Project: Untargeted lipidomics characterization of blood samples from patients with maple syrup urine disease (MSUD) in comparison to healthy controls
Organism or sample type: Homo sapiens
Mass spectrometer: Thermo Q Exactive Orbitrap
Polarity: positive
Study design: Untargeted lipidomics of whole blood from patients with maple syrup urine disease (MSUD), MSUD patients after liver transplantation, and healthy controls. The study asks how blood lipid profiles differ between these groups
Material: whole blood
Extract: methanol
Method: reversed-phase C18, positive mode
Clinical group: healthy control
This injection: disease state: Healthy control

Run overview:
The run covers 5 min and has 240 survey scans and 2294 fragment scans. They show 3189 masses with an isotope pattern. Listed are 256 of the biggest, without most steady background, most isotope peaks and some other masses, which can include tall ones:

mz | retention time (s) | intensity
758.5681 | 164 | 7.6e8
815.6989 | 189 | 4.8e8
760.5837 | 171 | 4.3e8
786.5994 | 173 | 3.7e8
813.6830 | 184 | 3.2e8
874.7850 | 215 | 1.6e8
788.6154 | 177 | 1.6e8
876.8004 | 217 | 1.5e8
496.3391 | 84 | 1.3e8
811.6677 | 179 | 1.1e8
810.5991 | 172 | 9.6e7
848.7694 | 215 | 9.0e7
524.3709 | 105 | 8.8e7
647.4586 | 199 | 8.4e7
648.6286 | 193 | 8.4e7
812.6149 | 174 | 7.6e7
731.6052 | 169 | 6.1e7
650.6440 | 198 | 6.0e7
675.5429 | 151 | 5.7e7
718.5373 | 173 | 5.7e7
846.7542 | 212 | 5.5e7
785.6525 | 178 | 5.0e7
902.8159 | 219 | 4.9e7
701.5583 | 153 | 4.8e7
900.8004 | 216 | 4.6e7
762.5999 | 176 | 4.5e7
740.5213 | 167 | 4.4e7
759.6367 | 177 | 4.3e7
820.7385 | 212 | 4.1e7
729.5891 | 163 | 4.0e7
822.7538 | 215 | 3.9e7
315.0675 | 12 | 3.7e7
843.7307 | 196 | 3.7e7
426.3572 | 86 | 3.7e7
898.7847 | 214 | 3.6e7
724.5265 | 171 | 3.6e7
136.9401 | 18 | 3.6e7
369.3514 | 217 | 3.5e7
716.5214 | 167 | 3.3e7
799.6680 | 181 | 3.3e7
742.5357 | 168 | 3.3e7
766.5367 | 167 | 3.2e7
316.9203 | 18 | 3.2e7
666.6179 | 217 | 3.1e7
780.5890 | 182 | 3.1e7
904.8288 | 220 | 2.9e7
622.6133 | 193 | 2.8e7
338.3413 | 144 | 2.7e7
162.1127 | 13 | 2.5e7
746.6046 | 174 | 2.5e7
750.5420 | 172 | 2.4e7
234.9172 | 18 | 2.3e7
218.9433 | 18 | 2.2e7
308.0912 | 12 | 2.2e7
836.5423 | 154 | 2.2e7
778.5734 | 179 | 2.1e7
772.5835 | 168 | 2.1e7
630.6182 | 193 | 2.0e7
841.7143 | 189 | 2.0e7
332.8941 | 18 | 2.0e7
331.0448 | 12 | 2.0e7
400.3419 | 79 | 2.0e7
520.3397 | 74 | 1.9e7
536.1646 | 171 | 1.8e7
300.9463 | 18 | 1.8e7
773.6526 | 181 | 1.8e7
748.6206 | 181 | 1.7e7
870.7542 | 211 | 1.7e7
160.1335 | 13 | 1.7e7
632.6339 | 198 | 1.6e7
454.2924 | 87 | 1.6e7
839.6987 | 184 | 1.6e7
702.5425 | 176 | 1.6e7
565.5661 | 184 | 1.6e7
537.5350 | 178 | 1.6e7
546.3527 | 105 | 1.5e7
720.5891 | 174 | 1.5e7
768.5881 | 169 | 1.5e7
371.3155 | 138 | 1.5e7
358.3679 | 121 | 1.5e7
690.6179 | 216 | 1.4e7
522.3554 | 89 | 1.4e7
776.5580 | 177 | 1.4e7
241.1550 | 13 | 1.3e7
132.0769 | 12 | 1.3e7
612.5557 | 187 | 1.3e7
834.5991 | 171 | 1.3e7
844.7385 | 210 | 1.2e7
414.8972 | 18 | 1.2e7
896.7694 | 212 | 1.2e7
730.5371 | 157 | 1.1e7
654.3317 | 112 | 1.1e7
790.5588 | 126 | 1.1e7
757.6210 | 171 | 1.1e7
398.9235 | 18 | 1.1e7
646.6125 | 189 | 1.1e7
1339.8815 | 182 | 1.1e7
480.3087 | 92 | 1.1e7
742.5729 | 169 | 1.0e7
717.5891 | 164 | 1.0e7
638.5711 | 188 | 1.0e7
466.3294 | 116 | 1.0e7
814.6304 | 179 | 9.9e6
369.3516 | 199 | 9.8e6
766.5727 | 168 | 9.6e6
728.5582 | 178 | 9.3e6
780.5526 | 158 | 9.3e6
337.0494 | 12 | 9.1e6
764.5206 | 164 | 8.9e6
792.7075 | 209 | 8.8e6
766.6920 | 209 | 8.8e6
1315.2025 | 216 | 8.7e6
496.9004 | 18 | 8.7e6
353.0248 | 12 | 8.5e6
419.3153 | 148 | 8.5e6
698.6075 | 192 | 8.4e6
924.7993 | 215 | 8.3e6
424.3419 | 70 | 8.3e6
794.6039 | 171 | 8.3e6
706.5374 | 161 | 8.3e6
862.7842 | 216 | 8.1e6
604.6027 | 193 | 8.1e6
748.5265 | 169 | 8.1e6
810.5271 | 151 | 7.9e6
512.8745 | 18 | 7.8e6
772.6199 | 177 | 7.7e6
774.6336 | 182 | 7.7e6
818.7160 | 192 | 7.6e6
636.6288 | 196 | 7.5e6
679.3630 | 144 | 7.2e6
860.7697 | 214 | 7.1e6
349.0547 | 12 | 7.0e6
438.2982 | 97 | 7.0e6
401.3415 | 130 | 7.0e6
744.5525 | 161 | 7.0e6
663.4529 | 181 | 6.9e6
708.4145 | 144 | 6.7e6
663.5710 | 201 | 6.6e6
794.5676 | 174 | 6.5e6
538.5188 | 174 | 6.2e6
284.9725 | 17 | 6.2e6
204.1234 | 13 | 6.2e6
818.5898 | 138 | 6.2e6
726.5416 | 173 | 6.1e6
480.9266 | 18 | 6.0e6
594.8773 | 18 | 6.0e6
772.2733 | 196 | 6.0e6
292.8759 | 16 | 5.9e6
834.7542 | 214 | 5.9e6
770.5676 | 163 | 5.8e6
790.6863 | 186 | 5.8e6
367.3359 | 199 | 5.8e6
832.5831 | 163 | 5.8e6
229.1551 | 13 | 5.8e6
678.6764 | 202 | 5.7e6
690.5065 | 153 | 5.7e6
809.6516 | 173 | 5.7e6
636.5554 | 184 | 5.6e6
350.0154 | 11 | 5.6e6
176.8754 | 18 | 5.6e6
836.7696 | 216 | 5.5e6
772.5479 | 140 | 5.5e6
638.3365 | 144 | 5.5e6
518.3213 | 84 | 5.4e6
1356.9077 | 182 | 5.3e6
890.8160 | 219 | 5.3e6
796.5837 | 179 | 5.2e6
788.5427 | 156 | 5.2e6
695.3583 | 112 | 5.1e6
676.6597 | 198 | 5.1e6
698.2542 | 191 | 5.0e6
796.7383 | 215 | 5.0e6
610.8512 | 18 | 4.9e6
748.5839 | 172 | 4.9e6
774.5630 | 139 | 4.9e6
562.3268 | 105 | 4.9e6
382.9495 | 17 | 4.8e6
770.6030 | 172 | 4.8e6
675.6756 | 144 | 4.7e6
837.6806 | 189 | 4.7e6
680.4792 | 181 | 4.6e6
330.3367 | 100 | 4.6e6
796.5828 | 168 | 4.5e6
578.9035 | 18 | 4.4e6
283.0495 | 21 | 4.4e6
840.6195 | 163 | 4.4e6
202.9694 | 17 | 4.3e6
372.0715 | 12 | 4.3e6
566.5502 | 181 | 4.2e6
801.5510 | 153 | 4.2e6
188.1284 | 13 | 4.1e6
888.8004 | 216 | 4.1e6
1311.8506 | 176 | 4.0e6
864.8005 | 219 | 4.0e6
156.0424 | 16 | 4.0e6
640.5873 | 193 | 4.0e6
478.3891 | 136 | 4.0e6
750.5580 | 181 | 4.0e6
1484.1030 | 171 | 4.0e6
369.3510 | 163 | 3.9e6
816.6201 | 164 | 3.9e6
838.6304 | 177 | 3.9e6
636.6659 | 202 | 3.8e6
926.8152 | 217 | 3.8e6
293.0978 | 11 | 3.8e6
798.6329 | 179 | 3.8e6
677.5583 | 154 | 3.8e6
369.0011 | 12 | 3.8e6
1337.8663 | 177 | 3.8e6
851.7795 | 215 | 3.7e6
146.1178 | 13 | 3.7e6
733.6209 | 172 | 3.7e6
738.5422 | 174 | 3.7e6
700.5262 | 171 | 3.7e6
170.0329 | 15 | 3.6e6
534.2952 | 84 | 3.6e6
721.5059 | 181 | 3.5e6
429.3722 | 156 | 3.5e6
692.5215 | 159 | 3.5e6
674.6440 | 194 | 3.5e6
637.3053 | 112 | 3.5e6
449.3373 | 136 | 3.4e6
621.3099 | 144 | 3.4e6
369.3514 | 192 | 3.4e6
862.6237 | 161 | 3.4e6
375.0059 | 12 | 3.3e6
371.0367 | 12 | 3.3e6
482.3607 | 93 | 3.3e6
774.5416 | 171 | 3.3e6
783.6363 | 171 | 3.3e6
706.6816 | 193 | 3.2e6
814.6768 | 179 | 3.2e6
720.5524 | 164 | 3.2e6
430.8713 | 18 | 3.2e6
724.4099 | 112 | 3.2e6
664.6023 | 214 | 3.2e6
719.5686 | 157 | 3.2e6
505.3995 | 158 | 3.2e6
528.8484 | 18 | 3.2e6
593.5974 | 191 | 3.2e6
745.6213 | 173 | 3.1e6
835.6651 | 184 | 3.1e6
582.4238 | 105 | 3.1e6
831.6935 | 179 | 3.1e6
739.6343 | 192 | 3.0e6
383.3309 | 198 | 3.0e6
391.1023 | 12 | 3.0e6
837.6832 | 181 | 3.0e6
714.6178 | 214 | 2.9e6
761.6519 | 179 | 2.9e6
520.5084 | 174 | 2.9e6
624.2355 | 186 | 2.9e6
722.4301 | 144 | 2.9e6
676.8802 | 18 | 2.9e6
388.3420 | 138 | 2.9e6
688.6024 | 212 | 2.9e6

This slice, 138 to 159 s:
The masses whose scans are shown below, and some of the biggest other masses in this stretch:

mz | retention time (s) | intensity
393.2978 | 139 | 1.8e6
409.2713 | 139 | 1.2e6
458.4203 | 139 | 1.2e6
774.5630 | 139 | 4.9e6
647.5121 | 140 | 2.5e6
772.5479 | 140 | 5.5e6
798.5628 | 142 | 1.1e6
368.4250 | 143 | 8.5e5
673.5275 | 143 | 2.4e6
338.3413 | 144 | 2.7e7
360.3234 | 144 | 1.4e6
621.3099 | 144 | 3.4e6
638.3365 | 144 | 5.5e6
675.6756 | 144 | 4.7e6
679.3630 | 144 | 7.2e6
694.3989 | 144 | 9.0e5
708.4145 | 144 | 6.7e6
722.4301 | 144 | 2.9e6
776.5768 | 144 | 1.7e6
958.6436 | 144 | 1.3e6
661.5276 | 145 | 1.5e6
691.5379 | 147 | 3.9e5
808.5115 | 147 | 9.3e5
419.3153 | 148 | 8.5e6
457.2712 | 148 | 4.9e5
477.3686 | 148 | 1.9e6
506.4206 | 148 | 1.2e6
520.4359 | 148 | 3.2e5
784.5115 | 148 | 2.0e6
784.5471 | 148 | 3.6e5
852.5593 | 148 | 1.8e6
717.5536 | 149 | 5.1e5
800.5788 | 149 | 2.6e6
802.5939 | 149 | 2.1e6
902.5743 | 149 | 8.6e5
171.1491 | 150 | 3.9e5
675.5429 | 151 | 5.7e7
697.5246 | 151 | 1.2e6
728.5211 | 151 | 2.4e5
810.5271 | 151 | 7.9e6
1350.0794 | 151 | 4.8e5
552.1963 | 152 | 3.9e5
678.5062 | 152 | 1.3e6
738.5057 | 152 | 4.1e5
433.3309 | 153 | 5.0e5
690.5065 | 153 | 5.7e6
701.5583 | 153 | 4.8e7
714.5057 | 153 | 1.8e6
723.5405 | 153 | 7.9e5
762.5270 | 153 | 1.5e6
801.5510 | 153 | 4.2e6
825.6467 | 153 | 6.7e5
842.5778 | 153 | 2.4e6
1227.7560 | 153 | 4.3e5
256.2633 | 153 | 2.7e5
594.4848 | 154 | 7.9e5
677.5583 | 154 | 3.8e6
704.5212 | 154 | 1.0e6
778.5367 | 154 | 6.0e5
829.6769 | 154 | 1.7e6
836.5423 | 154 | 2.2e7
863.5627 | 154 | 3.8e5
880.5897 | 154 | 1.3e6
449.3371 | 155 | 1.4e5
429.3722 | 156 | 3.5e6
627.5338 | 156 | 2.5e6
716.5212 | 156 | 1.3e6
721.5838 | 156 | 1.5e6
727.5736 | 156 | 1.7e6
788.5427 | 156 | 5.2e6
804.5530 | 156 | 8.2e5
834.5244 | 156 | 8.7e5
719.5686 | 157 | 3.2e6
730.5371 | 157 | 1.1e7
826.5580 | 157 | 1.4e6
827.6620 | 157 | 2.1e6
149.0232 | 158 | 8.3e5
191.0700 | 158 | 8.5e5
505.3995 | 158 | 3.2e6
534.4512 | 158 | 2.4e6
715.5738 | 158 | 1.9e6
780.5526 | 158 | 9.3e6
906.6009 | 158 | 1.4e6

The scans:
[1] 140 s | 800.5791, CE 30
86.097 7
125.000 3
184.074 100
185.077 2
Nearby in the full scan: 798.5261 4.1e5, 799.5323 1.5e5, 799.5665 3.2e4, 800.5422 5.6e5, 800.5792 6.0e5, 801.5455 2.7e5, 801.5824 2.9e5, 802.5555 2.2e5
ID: Tentative composition C44H83NO9P+. Likely class: Glycerophospholipids.
Peak formulas, by exact mass: 184.074 C5H15NO4P+ | 86.097 C5H12N+

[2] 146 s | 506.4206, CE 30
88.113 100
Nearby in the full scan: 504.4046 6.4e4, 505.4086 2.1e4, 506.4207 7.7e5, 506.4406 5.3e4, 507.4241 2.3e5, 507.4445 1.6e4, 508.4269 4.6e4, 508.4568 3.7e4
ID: Candidate ion formulas, none certain: C31H56NO4+, score 0.80. If right, neutral C31H55NO4, [M+H]+.

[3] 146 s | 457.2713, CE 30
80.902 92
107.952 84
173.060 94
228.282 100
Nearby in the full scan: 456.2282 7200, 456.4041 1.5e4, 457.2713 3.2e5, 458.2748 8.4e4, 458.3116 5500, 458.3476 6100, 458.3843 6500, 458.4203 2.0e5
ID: Composition C26H42KO4+; not identified further. Another ion of the same compound would help confirm this. Much of the strong signal is not assigned to this ion.

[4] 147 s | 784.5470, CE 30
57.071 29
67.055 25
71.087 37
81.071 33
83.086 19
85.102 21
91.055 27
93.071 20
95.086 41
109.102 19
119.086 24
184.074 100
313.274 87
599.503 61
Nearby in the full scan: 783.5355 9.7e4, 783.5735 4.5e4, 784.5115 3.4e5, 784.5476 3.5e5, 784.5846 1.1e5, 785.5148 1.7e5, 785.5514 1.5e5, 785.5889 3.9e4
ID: Tentative composition C43H79NO9P+. The spectrum may be mixed.
Peak formulas, by exact mass: 184.074 C5H15NO4P+ | 119.086 C9H11+ | 109.102 C8H13+ | 95.086 C7H11+ | 93.071 C7H9+ | 91.055 C7H7+ | 85.102 C6H13+ | 83.086 C6H11+ | 81.071 C6H9+ | 71.087 C5H11+ | 67.055 C5H7+ | 57.071 C4H9+

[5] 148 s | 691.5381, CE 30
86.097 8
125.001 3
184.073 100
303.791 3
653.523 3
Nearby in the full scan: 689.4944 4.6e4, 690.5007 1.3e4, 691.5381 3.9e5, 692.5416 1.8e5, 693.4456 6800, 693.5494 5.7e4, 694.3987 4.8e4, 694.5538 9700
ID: Ion C37H76N2O7P+, likely [M+H]+ of C37H75N2O7P; structure open.
Peak formulas, by exact mass: 184.073 C5H15NO4P+ | 86.097 C5H12N+

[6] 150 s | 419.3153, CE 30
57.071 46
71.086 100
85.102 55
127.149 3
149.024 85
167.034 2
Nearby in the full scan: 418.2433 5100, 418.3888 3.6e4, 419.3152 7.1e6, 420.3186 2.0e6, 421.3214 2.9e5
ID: Formula C26H42O4 ([M+H]+), rings plus double bonds: 6. No structure assigned.
Peak formulas, by exact mass: 149.024 C8H5O3+ | 85.102 C6H13+ | 71.086 C5H11+ | 57.071 C4H9+

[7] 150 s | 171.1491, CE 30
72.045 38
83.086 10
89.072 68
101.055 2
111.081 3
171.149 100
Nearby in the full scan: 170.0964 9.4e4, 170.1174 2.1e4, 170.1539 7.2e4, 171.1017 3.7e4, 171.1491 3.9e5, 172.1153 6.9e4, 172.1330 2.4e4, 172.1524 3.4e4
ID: Ion C9H19N2O+, likely [M+H]+ of C9H18N2O; structure open.
Possible structures for C9H18N2O [M+H]+ (probability): 3-Cyclohexyl-1,1-dimethylurea, CN(C)C(=O)NC1CCCCC1 (0.28) | none of these (0.72)
Peak formulas, by exact mass: 171.149 precursor | 111.081 C7H11O+ (loss of C2H8N2) | 89.072 C3H9N2O+ (loss of C6H10) | 83.086 C6H11+ (loss of C3H8N2O) | 72.045 C3H6NO+ (loss of C6H13N)

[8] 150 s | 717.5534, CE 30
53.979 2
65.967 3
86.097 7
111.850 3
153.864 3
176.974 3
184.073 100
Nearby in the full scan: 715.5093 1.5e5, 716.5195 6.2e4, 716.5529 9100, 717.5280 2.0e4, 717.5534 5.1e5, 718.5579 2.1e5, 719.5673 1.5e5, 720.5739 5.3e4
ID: Ion C39H78N2O7P+, likely [M+H]+ of C39H77N2O7P; structure open.
Peak formulas, by exact mass: 184.073 C5H15NO4P+ | 86.097 C5H12N+

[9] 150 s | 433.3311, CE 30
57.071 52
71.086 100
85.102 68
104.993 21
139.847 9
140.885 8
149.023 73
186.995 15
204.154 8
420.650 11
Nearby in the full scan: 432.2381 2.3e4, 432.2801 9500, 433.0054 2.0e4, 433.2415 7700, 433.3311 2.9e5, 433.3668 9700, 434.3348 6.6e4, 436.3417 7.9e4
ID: Tentative composition C27H45O4+. The call may need more than this one scan.
Peak formulas, by exact mass: 149.023 C8H5O3+ | 85.102 C6H13+ | 71.086 C5H11+ | 57.071 C4H9+

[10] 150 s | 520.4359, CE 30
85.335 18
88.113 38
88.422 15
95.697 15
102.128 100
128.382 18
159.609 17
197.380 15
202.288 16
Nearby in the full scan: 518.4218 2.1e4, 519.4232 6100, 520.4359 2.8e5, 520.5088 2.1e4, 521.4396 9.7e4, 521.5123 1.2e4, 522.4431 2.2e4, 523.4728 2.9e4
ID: Tentative composition C32H58NO4+. A better scan would help confirm this.
Peak formulas, by exact mass: 102.128 C6H16N+ | 88.113 C5H14N+

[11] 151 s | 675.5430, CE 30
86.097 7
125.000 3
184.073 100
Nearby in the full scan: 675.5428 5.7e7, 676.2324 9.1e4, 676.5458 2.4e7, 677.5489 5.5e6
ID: Lipid: SM 32:1;O2 (C37H75N2O6P, [M+H]+).
Peak formulas, by exact mass: 86.097 C5H12N+

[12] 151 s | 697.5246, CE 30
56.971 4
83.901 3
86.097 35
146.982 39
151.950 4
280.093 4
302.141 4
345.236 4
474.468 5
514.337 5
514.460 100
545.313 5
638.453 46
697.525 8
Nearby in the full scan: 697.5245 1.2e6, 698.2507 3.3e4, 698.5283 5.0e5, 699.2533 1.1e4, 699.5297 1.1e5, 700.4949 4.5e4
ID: Elutes with scan 11, and the two masses fit one molecule, C37H75N2O6P, as [M+H]+ there and [M+Na]+ here. So this ion is probably C37H75N2NaO6P+.

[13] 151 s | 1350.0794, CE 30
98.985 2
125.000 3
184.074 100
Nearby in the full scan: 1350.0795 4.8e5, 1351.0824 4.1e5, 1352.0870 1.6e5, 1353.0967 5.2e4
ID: Probably SM 32:1;O2, C37H75N2O6P, as [2M+H]+. Another ion of the same compound would help confirm this.

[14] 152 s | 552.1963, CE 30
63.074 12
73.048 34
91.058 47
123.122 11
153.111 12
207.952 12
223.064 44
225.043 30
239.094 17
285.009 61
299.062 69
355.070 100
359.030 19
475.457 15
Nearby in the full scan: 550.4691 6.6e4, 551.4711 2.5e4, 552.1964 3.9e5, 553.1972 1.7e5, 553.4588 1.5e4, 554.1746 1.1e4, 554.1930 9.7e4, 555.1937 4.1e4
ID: Likely siloxane background ion.

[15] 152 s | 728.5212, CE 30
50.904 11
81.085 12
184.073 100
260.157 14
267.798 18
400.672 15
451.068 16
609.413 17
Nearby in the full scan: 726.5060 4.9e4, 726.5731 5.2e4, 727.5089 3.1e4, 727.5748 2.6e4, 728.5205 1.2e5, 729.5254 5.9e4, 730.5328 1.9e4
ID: [M+H]+ of PC 32:3, C40H74NO8P (rule-based lipid annotation).

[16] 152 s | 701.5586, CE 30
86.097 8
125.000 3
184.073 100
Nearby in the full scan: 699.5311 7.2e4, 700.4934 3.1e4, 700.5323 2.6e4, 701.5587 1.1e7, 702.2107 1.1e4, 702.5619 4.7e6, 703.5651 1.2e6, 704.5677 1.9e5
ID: sphingomyelin; SM 34:2;O2; C39H77N2O6P; [M+H]+.
Peak formulas, by exact mass: 184.073 C5H15NO4P+ | 86.097 C5H12N+

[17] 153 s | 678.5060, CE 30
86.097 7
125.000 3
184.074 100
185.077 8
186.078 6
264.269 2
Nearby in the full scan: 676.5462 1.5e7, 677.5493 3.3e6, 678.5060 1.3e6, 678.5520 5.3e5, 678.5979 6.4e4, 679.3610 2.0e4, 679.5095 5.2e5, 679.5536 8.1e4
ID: [M+H]+ of PC 28:0, C36H72NO8P (rule-based lipid annotation). Sum composition; the individual chains are not resolved.
Peak formulas, by exact mass: 184.074 C5H15NO4P+ | 86.097 C5H12N+

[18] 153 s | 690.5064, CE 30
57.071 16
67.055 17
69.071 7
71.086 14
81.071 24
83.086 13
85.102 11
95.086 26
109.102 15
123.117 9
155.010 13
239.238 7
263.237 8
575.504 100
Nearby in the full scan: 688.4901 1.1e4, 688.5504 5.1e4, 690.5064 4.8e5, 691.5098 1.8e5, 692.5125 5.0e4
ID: Composition C37H73NO8P+; not identified further. Likely class: Glycerophospholipids.
Peak formulas, by exact mass: 239.238 C16H31O+ | 155.010 C3H8O5P+ | 123.117 C9H15+ | 109.102 C8H13+ | 95.086 C7H11+ | 85.102 C6H13+ | 83.086 C6H11+ | 81.071 C6H9+ | 71.086 C5H11+ | 69.071 C5H9+ | 67.055 C5H7+ | 57.071 C4H9+

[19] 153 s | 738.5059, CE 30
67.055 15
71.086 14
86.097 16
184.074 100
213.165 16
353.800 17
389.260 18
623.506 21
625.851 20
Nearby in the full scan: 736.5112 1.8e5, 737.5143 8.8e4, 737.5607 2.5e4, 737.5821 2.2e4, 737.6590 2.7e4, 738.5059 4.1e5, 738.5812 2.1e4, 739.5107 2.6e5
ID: Tentative composition C41H73NO8P+.
Peak formulas, by exact mass: 623.506 C37H70NO4P+• | 213.165 C16H21+ | 184.074 C5H15NO4P+ | 86.097 C5H12N+ | 71.086 C5H11+ | 67.055 C5H7+

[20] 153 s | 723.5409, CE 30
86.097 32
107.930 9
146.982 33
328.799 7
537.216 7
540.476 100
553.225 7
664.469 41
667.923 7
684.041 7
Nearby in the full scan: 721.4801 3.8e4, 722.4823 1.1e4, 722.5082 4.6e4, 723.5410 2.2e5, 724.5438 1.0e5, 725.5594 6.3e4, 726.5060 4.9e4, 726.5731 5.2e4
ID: Elutes with scan 16, and together they fit one molecule, C39H77N2O6P, as [M+H]+ there and [M+Na]+ here. So this ion is probably C39H77N2NaO6P+.
Peak formulas, by exact mass: 664.469 C36H68NNaO6P+ (loss of C3H9N) | 86.097 C5H12N+

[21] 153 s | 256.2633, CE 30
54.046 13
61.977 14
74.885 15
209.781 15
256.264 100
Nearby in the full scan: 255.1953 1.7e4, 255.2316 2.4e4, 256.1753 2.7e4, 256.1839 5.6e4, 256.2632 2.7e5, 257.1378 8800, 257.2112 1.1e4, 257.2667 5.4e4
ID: Tentative composition C16H34NO+.

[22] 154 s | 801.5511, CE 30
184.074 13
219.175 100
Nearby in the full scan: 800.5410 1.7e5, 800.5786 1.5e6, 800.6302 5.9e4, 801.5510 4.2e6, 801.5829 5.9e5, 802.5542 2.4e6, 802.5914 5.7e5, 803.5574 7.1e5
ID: Tentative composition C48H73N4O6+.
Peak formulas, by exact mass: 219.175 C13H21N3+•

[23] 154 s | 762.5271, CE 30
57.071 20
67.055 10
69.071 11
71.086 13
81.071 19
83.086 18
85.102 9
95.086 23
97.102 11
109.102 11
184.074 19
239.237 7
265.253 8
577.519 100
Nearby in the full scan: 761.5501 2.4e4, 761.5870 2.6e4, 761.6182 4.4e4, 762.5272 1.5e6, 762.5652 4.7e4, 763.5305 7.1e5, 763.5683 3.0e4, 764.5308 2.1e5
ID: PS 34:1, C40H76NO10P, [M+H]+; phosphatidylserine by its class-specific fragments. Sum composition; the individual chains are not resolved.
Peak formulas, by exact mass: 109.102 C8H13+ | 97.102 C7H13+ | 95.086 C7H11+ | 85.102 C6H13+ | 83.086 C6H11+ | 81.071 C6H9+ | 71.086 C5H11+ | 69.071 C5H9+ | 67.055 C5H7+ | 57.071 C4H9+

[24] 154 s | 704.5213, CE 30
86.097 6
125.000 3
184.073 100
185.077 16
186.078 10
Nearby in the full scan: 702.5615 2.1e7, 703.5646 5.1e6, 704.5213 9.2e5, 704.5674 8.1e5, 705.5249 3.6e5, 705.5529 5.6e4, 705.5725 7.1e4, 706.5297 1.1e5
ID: PC 30:1, C38H74NO8P, [M+H]+; phosphatidylcholine by its class-specific fragments.
Peak formulas, by exact mass: 184.073 C5H15NO4P+ | 86.097 C5H12N+

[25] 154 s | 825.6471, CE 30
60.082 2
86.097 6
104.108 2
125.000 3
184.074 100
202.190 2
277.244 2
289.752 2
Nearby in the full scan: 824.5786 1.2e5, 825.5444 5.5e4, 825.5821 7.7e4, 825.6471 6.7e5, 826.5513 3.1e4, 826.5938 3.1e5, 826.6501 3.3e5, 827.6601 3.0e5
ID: Tentative composition C47H90N2O7P+.
Peak formulas, by exact mass: 184.074 C5H15NO4P+ | 86.097 C5H12N+

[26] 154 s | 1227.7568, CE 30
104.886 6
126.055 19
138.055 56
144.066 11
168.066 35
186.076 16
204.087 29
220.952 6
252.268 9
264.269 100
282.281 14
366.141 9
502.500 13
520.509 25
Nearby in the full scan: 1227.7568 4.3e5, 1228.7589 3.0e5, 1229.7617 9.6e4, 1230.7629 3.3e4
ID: Composition C60H111N2O23+; not identified further.
Peak formulas, by exact mass: 502.500 C34H64NO+ | 366.141 C14H24NO10+ | 282.281 C18H36NO+ | 204.087 C8H14NO5+ | 186.076 C8H12NO4+ | 168.066 C8H10NO3+ | 144.066 C6H10NO3+ | 138.055 C7H8NO2+ | 126.055 C6H8NO2+

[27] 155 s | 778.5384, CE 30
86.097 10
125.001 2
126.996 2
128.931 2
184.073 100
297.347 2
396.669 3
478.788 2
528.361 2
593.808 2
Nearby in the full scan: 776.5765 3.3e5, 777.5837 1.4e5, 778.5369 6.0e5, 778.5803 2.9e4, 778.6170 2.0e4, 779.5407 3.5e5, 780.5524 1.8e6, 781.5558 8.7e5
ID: Fragments are those of a phosphatidylcholine. Mass fits PC 36:6, C44H76NO8P, as [M+H]+.
Peak formulas, by exact mass: 184.073 C5H15NO4P+ | 86.097 C5H12N+

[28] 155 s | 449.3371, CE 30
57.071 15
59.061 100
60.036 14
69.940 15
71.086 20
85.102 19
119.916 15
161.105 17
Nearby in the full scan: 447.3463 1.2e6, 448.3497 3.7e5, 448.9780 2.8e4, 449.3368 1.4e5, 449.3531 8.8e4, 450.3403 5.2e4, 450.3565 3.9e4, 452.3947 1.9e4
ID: No annotation.

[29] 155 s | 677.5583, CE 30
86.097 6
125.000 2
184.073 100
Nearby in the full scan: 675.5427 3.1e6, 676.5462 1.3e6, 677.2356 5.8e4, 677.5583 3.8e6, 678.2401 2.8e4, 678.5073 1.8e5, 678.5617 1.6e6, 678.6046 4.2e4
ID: Fragments are those of a sphingomyelin. Mass fits SM 32:0;O2, C37H77N2O6P, as [M+H]+. Only the total of carbons and double bonds is known.
Peak formulas, by exact mass: 184.073 C5H15NO4P+ | 86.097 C5H12N+

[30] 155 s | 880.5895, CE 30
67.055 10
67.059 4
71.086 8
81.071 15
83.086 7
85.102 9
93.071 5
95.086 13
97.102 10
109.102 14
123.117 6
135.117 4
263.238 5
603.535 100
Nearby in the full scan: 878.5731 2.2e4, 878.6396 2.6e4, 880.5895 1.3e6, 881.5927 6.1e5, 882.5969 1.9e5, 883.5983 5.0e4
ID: Fragments are those of a phosphatidylinositol. Mass fits PI 36:2, C45H83O13P, as [M+NH4]+.
Peak formulas, by exact mass: 263.238 C18H31O+ | 135.117 C10H15+ | 123.117 C9H15+ | 109.102 C8H13+ | 97.102 C7H13+ | 95.086 C7H11+ | 93.071 C7H9+ | 85.102 C6H13+ | 83.086 C6H11+ | 81.071 C6H9+ | 71.086 C5H11+ | 67.055 C5H7+

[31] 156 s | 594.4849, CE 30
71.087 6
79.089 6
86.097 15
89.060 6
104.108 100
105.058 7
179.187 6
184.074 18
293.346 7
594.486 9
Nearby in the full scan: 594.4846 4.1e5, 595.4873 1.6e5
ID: Composition C32H69NO6P+; not identified further. Likely class: Glycerophospholipids.
Peak formulas, by exact mass: 594.486 precursor | 184.074 C5H15NO4P+ | 104.108 C5H14NO+ | 86.097 C5H12N+ | 71.087 C5H11+

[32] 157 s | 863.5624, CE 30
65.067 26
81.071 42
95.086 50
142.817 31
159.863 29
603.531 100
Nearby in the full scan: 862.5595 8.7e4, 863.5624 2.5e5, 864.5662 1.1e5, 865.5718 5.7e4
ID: Comes out with scan 30, and together they fit one molecule, C45H83O13P, as [M+NH4]+ there and [M+H]+ here. So this ion is probably C45H84O13P+.
Peak formulas, by exact mass: 95.086 C7H11+ | 81.071 C6H9+

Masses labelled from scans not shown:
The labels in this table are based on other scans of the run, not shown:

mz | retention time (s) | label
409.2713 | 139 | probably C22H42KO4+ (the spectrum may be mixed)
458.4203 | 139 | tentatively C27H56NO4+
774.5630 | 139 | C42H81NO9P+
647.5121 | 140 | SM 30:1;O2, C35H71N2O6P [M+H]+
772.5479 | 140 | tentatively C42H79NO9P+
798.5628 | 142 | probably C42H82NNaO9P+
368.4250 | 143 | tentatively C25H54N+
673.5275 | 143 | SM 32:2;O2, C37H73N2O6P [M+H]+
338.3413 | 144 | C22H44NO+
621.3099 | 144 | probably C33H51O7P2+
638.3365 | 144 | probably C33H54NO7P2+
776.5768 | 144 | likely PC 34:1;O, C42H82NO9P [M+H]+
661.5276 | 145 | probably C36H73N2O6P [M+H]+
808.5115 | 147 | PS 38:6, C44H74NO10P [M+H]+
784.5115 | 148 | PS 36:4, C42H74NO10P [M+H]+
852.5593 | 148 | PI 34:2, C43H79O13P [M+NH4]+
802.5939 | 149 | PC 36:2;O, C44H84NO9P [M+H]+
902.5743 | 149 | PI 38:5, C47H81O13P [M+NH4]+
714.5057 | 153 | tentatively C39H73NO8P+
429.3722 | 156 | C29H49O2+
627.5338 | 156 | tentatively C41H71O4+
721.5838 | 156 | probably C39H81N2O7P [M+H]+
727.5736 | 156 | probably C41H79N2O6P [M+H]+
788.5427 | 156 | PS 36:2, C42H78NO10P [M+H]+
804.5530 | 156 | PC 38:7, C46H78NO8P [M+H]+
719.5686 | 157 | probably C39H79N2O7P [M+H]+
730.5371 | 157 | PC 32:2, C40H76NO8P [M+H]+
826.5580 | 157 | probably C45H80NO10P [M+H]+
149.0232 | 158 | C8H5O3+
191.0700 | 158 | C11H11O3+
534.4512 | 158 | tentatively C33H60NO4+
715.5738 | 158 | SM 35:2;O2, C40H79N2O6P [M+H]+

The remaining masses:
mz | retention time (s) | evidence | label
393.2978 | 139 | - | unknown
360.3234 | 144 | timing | probably [M+Na]+ of the molecule that gives 338.3413 (C22H43NO)
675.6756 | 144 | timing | probably [2M+H]+ of the molecule that gives 338.3413 (C22H43NO)
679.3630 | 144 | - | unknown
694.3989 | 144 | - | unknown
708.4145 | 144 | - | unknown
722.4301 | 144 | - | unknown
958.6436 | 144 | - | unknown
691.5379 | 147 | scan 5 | probably C37H75N2O7P [M+H]+
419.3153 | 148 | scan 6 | probably C26H42O4 [M+H]+
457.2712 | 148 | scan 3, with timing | probably [M+K]+ of the molecule that gives 419.3153 (C26H42O4)
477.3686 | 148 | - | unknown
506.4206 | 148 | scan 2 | unknown
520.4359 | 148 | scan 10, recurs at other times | tentatively C32H58NO4+ (perhaps background, or a peak's tail)
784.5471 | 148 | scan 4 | tentatively C43H79NO9P+ (the spectrum may be mixed)
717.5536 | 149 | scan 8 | probably C39H77N2O7P [M+H]+
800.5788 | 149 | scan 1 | tentatively C44H83NO9P+
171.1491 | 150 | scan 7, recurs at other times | probably C9H18N2O [M+H]+ (perhaps background, or a peak's tail)
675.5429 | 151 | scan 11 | SM 32:1;O2, C37H75N2O6P [M+H]+
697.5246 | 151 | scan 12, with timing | probably [M+Na]+ of the molecule that gives 675.5429 (SM 32:1;O2)
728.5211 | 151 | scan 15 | PC 32:3, C40H74NO8P [M+H]+
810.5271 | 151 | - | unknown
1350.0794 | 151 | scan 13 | likely SM 32:1;O2, C37H75N2O6P [2M+H]+
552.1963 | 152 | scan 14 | probably a siloxane background ion
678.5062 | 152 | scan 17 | PC 28:0, C36H72NO8P [M+H]+
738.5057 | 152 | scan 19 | tentatively C41H73NO8P+
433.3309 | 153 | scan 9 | tentatively C27H45O4+
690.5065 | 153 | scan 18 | C37H73NO8P+
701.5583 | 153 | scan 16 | SM 34:2;O2, C39H77N2O6P [M+H]+
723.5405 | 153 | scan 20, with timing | probably [M+Na]+ of the molecule that gives 701.5583 (SM 34:2;O2)
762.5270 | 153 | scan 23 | PS 34:1, C40H76NO10P [M+H]+
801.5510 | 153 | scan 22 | tentatively C48H73N4O6+
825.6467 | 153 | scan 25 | tentatively C47H90N2O7P+
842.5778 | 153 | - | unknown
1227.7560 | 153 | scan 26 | C60H111N2O23+
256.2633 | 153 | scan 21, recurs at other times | tentatively C16H34NO+ (perhaps background, or a peak's tail)
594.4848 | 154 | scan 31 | C32H69NO6P+
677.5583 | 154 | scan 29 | SM 32:0;O2, C37H77N2O6P [M+H]+
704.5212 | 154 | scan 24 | PC 30:1, C38H74NO8P [M+H]+
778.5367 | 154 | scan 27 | PC 36:6, C44H76NO8P [M+H]+
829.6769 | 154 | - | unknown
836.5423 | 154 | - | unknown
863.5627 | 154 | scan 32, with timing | probably [M+H]+ of the molecule that gives 880.5897 (PI 36:2)
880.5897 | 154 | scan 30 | PI 36:2, C45H83O13P [M+NH4]+
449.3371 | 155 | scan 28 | unknown
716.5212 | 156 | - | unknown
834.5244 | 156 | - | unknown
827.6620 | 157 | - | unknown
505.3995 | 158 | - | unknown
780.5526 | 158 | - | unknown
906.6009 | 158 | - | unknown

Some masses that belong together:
- At 144 s, 3 masses probably come from one molecule, C22H43NO: 338.3413 [M+H]+, 360.3234 [M+Na]+ and 675.6756 [2M+H]+.
- At 148 s, 2 masses probably come from one molecule, C26H42O4: 419.3153 [M+H]+ and 457.2712 [M+K]+.
- At 151 s, 2 masses probably come from one molecule, SM 32:1;O2 (C37H75N2O6P): 675.5429 [M+H]+ and 697.5246 [M+Na]+.
- At 153 s, 2 masses probably come from one molecule, SM 34:2;O2 (C39H77N2O6P): 701.5583 [M+H]+ and 723.5405 [M+Na]+.
- At 154 s, 2 masses probably come from one molecule, PI 36:2 (C45H83O13P): 880.5897 [M+NH4]+ and 863.5627 [M+H]+.